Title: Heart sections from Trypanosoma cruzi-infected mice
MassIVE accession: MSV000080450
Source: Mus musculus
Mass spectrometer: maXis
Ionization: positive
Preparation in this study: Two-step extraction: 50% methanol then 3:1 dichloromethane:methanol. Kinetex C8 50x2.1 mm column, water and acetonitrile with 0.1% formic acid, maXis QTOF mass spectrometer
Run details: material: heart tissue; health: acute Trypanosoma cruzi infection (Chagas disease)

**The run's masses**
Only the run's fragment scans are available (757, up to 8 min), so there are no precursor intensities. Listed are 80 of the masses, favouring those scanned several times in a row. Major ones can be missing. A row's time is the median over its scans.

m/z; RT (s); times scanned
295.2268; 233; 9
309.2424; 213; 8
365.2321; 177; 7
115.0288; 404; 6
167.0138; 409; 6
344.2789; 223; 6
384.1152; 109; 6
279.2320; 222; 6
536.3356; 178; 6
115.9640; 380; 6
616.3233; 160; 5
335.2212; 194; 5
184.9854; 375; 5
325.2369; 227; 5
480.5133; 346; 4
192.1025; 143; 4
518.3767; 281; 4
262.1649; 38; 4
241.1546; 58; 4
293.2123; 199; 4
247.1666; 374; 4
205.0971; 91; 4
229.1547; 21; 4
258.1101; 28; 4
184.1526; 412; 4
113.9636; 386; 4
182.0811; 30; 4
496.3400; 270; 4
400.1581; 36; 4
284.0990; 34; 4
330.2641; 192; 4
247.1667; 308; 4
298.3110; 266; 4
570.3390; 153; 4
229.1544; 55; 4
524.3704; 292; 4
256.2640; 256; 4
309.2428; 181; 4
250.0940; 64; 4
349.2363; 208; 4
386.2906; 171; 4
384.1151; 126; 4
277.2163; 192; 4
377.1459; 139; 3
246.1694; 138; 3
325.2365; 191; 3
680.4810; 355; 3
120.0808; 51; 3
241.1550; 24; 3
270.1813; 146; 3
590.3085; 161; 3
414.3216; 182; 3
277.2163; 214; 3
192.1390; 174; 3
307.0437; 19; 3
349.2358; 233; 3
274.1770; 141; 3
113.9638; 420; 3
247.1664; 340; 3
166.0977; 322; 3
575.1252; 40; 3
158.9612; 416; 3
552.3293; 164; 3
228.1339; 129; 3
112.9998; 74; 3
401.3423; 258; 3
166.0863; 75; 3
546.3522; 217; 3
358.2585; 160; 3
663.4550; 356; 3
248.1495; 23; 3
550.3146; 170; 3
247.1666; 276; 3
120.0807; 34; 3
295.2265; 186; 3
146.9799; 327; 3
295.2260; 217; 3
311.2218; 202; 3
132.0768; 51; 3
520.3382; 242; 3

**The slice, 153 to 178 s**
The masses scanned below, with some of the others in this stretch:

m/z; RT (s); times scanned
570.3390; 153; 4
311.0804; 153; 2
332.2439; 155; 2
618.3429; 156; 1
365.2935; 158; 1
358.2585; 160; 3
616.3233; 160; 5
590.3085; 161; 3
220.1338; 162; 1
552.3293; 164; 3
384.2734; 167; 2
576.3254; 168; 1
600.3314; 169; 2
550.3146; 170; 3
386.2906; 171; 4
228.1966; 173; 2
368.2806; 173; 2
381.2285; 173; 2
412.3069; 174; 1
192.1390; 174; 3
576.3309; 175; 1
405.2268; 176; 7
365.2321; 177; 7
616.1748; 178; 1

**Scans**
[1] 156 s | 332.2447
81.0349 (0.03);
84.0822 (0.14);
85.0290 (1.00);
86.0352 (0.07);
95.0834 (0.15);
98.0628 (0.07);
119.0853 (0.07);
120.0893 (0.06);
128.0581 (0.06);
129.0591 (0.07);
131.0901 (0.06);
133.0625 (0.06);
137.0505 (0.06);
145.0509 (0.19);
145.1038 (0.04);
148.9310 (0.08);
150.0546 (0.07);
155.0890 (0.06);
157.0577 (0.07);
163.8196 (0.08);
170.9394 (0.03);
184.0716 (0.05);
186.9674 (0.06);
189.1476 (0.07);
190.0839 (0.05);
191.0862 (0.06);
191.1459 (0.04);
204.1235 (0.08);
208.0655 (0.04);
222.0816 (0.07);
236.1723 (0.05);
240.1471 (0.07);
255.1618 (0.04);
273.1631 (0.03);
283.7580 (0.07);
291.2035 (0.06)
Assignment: The ion is C17H34NO5+. A better scan would help confirm this.
Annotated peaks: 85.0290 = C4H5O2+; 119.0853 = C9H11+; 150.0546 = C8H8NO2+; 189.1476 = C10H21O3+; 204.1235 = C9H18NO4+

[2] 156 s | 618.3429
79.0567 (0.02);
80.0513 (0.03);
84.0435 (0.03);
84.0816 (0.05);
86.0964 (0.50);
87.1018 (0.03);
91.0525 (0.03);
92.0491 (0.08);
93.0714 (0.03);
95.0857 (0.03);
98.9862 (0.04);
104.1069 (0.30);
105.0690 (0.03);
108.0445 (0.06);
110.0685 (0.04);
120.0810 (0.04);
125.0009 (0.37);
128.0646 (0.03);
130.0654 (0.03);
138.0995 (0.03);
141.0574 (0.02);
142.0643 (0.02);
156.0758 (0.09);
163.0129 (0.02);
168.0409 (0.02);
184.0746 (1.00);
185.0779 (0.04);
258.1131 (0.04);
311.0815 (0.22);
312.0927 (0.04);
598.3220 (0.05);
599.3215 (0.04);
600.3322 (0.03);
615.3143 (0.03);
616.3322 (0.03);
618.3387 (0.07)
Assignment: A weak lead: PC 22:4;O2, C30H52NO10P, [M+H]+.
Annotated peaks: 84.0816 = C5H10N+; 86.0964 = C5H12N+; 92.0491 = C6H6N+; 104.1069 = C5H14NO+; 108.0445 = C6H6NO+; 125.0009 = C2H6O4P+; 311.0815 = C18H16O3P+

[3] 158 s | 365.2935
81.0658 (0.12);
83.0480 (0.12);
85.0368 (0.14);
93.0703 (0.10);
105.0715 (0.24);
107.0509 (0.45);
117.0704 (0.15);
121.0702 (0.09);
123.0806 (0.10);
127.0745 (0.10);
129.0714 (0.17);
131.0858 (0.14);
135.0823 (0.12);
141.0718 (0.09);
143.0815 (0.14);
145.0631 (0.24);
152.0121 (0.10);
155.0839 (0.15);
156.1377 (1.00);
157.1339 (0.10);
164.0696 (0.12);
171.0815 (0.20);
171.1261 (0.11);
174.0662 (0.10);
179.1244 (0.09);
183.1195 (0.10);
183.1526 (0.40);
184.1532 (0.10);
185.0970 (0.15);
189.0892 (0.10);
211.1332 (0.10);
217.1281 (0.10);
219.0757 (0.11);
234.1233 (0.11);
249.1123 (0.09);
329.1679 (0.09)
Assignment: Tentative composition C20H37N4O2+. A better scan would help confirm this.
Annotated peaks: 93.0703 = C7H9+; 117.0704 = C9H9+; 123.0806 = C8H11O+; 127.0745 = C7H11O2+; 131.0858 = C10H11+; 143.0815 = C6H11N2O2+; 156.1377 = C9H18NO+; 157.1339 = C8H17N2O+; 164.0696 = C9H10NO2+; 171.0815 = C12H11O+; 174.0662 = C9H8N3O+; 185.0970 = C13H13O+

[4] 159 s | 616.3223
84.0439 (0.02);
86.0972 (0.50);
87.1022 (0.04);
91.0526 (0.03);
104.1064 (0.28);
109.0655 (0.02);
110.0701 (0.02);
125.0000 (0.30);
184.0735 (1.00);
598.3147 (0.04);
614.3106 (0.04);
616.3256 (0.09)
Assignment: A weak lead: LPC 22:6;O3, C30H50NO10P, [M+H]+.
Annotated peaks: 86.0972 = C5H12N+; 104.1064 = C5H14NO+; 125.0000 = C2H6O4P+; 184.0735 = C5H15NO4P+; 616.3256 = precursor

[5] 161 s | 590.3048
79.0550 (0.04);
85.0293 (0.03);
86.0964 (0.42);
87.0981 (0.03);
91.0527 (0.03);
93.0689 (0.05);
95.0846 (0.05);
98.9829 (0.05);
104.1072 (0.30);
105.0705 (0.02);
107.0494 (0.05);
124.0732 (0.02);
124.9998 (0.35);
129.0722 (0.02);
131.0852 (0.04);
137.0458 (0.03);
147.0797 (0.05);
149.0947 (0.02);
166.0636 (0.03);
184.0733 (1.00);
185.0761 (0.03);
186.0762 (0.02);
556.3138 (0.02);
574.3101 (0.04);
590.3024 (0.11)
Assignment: Tentative composition C28H49NO10P+.
Annotated peaks: 86.0964 = C5H12N+; 93.0689 = C7H9+; 95.0846 = C7H11+; 98.9829 = H4O4P+; 104.1072 = C5H14NO+; 107.0494 = C7H7O+; 124.9998 = C2H6O4P+; 147.0797 = C10H11O+; 184.0733 = C5H15NO4P+; 590.3024 = precursor

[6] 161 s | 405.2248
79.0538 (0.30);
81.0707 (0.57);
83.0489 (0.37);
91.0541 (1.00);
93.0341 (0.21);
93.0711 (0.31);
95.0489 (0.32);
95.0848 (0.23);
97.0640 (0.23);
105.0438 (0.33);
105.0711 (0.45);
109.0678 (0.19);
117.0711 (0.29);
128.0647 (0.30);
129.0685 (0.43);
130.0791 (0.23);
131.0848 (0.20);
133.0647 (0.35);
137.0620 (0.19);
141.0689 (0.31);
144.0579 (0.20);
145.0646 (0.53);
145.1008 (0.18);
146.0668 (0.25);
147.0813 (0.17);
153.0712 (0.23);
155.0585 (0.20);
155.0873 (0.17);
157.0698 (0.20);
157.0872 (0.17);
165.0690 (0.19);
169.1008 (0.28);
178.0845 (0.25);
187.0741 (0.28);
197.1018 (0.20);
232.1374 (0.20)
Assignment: Tentative composition C21H34NaO6+.
Annotated peaks: 79.0538 = C6H7+; 81.0707 = C6H9+; 83.0489 = C5H7O+; 91.0541 = C7H7+; 93.0341 = C6H5O+; 93.0711 = C7H9+; 95.0489 = C6H7O+; 95.0848 = C7H11+; 97.0640 = C6H9O+; 105.0711 = C8H9+; 117.0711 = C9H9+; 131.0848 = C10H11+; 133.0647 = C9H9O+; 141.0689 = C11H9+; 145.0646 = C10H9O+; 145.1008 = C11H13+; 147.0813 = C10H11O+; 153.0712 = C12H9+; 165.0690 = C13H9+; 169.1008 = C13H13+; 197.1018 = C7H17O6+

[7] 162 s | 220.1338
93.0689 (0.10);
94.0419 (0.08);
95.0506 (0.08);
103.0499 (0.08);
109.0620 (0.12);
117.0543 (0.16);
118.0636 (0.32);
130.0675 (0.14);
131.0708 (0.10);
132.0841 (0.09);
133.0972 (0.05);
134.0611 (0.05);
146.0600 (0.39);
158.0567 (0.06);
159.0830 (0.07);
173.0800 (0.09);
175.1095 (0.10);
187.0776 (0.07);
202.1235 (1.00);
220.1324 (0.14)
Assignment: C13H18NO2+; most likely C13H17NO2 as [M+H]+. No structure assigned.
Annotated peaks: 93.0689 = C7H9+; 134.0611 = C8H8NO+ (C5H10O lost); 146.0600 = C9H8NO+ (C4H10O lost); 202.1235 = C13H16NO+ (H2O lost); 220.1324 = precursor
Structure candidates for C13H17NO2 [M+H]+, most likely first: 2,2,4-trimethyl-3,4-dihydro-1H-quinoline-8-carboxylic acid, CC1CC(C)(C)Nc2c(C(=O)O)cccc21: 0.21; none of these: 0.79

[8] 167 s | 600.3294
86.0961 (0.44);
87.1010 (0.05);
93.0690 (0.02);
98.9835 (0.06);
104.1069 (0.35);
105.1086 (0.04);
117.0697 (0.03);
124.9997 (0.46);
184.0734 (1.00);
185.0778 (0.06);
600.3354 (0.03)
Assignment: C30H51NO9P+; most likely C30H50NO9P as [M+H]+. No structure assigned. Class: Glycerophospholipids.
Annotated peaks: 86.0961 = C5H12N+; 98.9835 = H4O4P+; 104.1069 = C5H14NO+; 124.9997 = C2H6O4P+; 184.0734 = C5H15NO4P+; 600.3354 = precursor

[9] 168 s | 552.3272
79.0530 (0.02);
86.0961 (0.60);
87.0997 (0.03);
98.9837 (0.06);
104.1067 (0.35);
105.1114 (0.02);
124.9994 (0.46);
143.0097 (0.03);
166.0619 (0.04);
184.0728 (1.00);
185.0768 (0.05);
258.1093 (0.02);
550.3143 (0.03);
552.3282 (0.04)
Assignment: A weak lead: PC 18:1;O, C26H50NO9P, [M+H]+.
Annotated peaks: 86.0961 = C5H12N+; 98.9837 = H4O4P+; 104.1067 = C5H14NO+; 124.9994 = C2H6O4P+; 184.0728 = C5H15NO4P+; 552.3282 = precursor

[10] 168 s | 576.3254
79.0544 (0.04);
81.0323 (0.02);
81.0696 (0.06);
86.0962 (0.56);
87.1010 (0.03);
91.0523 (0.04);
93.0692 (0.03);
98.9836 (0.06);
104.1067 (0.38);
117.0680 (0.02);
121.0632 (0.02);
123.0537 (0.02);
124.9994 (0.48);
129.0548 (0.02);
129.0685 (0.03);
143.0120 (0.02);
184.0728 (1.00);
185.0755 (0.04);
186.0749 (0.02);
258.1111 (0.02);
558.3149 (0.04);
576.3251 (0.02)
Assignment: C28H51NO9P+; most likely C28H50NO9P as [M+H]+. No structure assigned. Class: Glycerophospholipids.
Annotated peaks: 81.0696 = C6H9+; 86.0962 = C5H12N+; 98.9836 = H4O4P+; 104.1067 = C5H14NO+; 124.9994 = C2H6O4P+; 184.0728 = C5H15NO4P+; 576.3251 = precursor

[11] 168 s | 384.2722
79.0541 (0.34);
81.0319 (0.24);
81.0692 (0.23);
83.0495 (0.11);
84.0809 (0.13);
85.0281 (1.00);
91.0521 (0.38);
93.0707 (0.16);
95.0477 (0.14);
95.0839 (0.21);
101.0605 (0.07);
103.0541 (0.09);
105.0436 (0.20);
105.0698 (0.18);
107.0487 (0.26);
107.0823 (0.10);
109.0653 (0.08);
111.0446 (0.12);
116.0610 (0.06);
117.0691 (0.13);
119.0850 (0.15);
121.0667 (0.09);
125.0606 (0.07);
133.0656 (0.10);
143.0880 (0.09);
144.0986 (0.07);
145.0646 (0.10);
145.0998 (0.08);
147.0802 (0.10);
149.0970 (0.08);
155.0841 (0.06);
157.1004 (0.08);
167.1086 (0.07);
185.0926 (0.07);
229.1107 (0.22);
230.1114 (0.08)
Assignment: Tentative composition C21H38NO5+. A better scan would help confirm this.
Annotated peaks: 79.0541 = C6H7+; 81.0692 = C6H9+; 83.0495 = C5H7O+; 84.0809 = C5H10N+; 85.0281 = C4H5O2+; 93.0707 = C7H9+; 101.0605 = C5H9O2+; 103.0541 = C8H7+; 105.0698 = C8H9+; 107.0487 = C7H7O+; 109.0653 = C7H9O+; 111.0446 = C6H7O2+; 117.0691 = C9H9+; 119.0850 = C9H11+; 125.0606 = C7H9O2+; 133.0656 = C9H9O+; 145.0646 = C10H9O+; 147.0802 = C10H11O+; 149.0970 = C10H13O+; 157.1004 = C12H13+

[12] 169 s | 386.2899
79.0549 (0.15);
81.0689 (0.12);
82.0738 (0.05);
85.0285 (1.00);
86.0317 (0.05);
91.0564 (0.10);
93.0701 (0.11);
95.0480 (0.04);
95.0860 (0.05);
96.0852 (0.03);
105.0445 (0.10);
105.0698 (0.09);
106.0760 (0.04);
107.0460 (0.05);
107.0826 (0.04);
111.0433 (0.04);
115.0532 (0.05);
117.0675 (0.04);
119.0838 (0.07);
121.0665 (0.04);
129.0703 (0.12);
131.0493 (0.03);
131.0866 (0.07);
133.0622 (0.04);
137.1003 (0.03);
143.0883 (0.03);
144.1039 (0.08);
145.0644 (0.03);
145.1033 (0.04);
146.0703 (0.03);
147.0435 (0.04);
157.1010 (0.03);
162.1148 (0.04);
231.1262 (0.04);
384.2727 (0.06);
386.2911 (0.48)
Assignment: Tentative composition C21H40NO5+.
Annotated peaks: 79.0549 = C6H7+; 81.0689 = C6H9+; 85.0285 = C4H5O2+; 93.0701 = C7H9+; 95.0860 = C7H11+; 105.0698 = C8H9+; 111.0433 = C6H7O2+; 115.0532 = C9H7+; 129.0703 = C10H9+; 131.0866 = C10H11+; 386.2911 = precursor

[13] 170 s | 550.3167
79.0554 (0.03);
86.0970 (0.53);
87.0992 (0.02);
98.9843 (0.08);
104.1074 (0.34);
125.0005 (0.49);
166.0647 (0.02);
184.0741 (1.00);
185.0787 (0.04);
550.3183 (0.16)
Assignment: The ion is C26H49NO9P+. Class: Glycerophospholipids.
Annotated peaks: 86.0970 = C5H12N+; 98.9843 = H4O4P+; 104.1074 = C5H14NO+; 125.0005 = C2H6O4P+; 184.0741 = C5H15NO4P+; 550.3183 = precursor

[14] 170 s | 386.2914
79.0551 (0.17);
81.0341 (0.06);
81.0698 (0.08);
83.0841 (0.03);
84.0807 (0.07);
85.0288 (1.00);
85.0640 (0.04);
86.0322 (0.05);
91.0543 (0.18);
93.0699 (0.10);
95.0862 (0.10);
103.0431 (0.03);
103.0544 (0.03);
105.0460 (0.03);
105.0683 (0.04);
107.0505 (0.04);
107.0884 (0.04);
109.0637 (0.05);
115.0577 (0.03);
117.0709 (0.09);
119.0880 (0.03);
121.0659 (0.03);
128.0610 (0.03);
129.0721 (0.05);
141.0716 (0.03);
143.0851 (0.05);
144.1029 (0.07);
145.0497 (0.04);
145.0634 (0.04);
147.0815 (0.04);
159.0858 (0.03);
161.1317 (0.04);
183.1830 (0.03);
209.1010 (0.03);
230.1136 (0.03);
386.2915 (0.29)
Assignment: Lipid: CAR 14:1;O (C21H39NO5, [M+H]+). Only the carbons, unsaturation and extra oxygens of the chain are known.
Annotated peaks: 79.0551 = C6H7+; 81.0341 = C5H5O+; 81.0698 = C6H9+; 84.0807 = C5H10N+; 85.0288 = C4H5O2+; 85.0640 = C5H9O+; 91.0543 = C7H7+; 93.0699 = C7H9+; 95.0862 = C7H11+; 109.0637 = C7H9O+; 117.0709 = C9H9+; 143.0851 = C11H11+; 144.1029 = C7H14NO2+; 145.0497 = C6H9O4+; 386.2915 = precursor

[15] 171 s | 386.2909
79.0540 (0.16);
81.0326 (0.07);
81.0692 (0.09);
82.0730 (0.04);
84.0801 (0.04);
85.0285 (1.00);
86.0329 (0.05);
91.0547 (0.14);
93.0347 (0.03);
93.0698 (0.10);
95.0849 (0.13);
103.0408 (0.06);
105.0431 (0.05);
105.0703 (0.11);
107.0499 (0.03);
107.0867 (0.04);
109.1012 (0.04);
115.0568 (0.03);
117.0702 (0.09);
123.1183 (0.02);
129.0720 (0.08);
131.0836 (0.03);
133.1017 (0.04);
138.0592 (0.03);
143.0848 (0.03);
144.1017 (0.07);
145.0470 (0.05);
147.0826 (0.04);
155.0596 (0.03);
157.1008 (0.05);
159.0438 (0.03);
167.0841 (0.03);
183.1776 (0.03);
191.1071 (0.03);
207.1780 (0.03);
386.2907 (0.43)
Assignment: Fragments are those of a acylcarnitine. Mass fits CAR 14:1;O, C21H39NO5, as [M+H]+.
Annotated peaks: 79.0540 = C6H7+; 81.0326 = C5H5O+; 81.0692 = C6H9+; 84.0801 = C5H10N+; 85.0285 = C4H5O2+; 91.0547 = C7H7+; 93.0698 = C7H9+; 95.0849 = C7H11+; 105.0703 = C8H9+; 107.0867 = C8H11+; 109.1012 = C8H13+; 117.0702 = C9H9+; 144.1017 = C7H14NO2+; 157.1008 = C12H13+; 386.2907 = precursor

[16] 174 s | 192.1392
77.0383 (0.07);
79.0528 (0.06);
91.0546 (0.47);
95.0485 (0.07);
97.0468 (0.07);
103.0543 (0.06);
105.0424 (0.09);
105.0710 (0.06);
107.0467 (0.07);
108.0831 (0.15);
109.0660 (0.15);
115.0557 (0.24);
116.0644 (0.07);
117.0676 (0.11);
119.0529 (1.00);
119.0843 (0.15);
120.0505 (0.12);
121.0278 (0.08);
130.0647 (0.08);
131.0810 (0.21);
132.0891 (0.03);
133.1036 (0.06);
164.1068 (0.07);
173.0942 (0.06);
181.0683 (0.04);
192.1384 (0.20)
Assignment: The ion is C12H18NO+. Some main peaks are unassigned, so the spectrum may be mixed.

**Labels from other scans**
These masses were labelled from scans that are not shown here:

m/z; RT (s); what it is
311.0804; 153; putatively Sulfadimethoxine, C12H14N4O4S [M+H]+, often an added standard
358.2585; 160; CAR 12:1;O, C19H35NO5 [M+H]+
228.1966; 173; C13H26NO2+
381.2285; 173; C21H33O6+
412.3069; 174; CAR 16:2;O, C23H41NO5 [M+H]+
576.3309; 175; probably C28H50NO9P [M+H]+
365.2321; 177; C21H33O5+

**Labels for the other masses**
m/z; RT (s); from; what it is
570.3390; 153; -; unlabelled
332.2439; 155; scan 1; probably C17H34NO5+
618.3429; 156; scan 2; tentatively PC 22:4;O2, C30H52NO10P [M+H]+
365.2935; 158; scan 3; tentatively C20H37N4O2+
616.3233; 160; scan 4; tentatively LPC 22:6;O3, C30H50NO10P [M+H]+
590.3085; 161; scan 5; tentatively C28H49NO10P+
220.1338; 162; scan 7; probably C13H17NO2 [M+H]+
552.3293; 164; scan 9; tentatively PC 18:1;O, C26H50NO9P [M+H]+
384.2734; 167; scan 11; tentatively C21H38NO5+
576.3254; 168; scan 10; probably C28H50NO9P [M+H]+
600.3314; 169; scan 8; probably C30H50NO9P [M+H]+
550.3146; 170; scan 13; C26H49NO9P+
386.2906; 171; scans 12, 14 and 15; CAR 14:1;O, C21H39NO5 [M+H]+
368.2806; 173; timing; probably [M+H-H2O]+ of the molecule that gives 386.2906 (CAR 14:1;O)
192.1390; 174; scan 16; probably C12H18NO+ (the spectrum may be mixed)
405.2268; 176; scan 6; tentatively C21H34NaO6+
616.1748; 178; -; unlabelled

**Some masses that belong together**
- At 171 s, 2 masses probably come from one molecule, CAR 14:1;O (C21H39NO5): 386.2906 [M+H]+ and 368.2806 [M+H-H2O]+.